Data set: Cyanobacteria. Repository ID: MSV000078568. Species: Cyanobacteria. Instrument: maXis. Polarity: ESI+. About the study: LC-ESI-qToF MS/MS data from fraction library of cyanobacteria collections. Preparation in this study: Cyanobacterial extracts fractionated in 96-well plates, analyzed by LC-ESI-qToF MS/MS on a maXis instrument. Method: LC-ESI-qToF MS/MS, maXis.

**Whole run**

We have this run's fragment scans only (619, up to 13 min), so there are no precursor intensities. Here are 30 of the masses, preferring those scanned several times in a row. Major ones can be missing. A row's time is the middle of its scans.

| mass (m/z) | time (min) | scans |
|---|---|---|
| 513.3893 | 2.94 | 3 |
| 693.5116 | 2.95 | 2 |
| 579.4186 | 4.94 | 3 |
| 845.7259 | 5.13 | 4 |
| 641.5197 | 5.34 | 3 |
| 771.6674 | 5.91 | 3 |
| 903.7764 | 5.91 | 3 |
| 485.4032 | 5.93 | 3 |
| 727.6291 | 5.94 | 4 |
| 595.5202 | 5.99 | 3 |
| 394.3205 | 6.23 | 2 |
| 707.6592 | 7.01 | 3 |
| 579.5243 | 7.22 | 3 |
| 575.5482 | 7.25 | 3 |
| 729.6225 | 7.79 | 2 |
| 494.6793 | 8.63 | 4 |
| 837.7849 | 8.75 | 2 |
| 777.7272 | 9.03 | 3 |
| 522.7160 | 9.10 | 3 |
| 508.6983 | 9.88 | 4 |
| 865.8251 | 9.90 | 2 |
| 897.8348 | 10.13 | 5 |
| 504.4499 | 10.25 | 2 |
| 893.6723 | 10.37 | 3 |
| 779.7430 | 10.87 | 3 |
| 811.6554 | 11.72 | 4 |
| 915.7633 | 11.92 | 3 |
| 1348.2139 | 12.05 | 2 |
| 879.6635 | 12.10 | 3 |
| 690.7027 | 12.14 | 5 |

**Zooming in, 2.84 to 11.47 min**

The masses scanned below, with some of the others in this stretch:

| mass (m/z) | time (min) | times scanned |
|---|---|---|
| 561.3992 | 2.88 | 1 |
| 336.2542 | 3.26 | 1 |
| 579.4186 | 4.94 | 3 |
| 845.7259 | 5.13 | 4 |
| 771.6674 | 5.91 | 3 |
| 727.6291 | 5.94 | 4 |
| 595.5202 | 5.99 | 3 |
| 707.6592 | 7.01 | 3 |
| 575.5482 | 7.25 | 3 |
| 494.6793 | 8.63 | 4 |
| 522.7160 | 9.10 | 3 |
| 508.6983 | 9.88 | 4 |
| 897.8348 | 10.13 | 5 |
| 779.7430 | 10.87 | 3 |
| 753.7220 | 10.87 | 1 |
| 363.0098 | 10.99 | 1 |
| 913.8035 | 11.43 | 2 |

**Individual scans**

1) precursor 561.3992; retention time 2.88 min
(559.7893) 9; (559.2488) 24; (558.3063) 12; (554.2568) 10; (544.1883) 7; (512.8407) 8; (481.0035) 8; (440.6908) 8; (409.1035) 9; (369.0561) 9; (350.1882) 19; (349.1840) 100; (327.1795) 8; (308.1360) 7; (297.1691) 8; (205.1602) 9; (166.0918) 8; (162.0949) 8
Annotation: Ion formula probably C28H58NaO9+.
Ranked candidates for C28H58O9 [M+Na]+: Octaethylene glycol monododecyl ether, CCCCCCCCCCCCOCCOCCOCCOCCOCCOCCOCCOCCO: 46% | none of these: 54%

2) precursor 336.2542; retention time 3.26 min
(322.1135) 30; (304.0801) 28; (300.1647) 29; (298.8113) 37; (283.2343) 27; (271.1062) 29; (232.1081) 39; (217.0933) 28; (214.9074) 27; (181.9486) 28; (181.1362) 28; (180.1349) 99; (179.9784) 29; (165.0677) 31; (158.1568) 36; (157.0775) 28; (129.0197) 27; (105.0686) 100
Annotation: Ion formula probably C20H34NO3+.

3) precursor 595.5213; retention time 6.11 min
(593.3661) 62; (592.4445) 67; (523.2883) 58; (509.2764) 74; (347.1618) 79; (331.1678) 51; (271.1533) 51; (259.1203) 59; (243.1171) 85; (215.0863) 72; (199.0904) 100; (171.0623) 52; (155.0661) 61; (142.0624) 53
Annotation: Ion formula probably C37H69O5+. The selected precursor is its M+2 isotope peak.

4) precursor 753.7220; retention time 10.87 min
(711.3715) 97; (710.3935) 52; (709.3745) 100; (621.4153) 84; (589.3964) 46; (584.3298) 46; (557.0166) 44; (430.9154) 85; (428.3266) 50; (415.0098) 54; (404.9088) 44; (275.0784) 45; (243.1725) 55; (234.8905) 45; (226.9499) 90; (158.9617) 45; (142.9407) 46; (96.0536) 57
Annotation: Ion formula probably C48H94N2NaO2+. This ion alone may not settle the call.

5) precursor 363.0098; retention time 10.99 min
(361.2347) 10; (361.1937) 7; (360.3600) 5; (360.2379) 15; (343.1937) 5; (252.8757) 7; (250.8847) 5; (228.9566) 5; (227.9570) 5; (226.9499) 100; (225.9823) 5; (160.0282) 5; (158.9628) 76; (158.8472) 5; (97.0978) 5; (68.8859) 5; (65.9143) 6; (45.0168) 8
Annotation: Likely inorganic or metal-containing ion. This scan alone may not settle the call.

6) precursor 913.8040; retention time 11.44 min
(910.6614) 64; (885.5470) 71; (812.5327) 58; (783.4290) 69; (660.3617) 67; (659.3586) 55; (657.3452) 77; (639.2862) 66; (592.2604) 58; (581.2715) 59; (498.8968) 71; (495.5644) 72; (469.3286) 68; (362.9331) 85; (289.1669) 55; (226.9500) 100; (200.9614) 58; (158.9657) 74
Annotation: Ion formula probably C58H106NO6+. The selected precursor is its M+1 isotope peak.

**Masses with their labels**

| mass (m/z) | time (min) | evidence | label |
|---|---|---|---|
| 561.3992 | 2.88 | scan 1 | tentatively C28H58NaO9+ |
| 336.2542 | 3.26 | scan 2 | tentatively C20H34NO3+ |
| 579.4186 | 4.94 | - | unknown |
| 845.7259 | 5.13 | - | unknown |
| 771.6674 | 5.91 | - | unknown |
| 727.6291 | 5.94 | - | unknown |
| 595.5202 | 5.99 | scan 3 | perhaps an isotope peak of C37H69O5+ |
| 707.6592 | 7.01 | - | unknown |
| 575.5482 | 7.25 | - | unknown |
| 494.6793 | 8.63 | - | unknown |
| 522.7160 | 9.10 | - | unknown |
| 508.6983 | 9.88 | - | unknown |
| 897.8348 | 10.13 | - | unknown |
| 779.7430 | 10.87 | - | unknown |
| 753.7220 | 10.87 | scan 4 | tentatively C48H94N2NaO2+ |
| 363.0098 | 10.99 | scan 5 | probably an inorganic or metal-containing ion |
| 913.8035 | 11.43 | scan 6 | perhaps an isotope peak of C58H106NO6+ |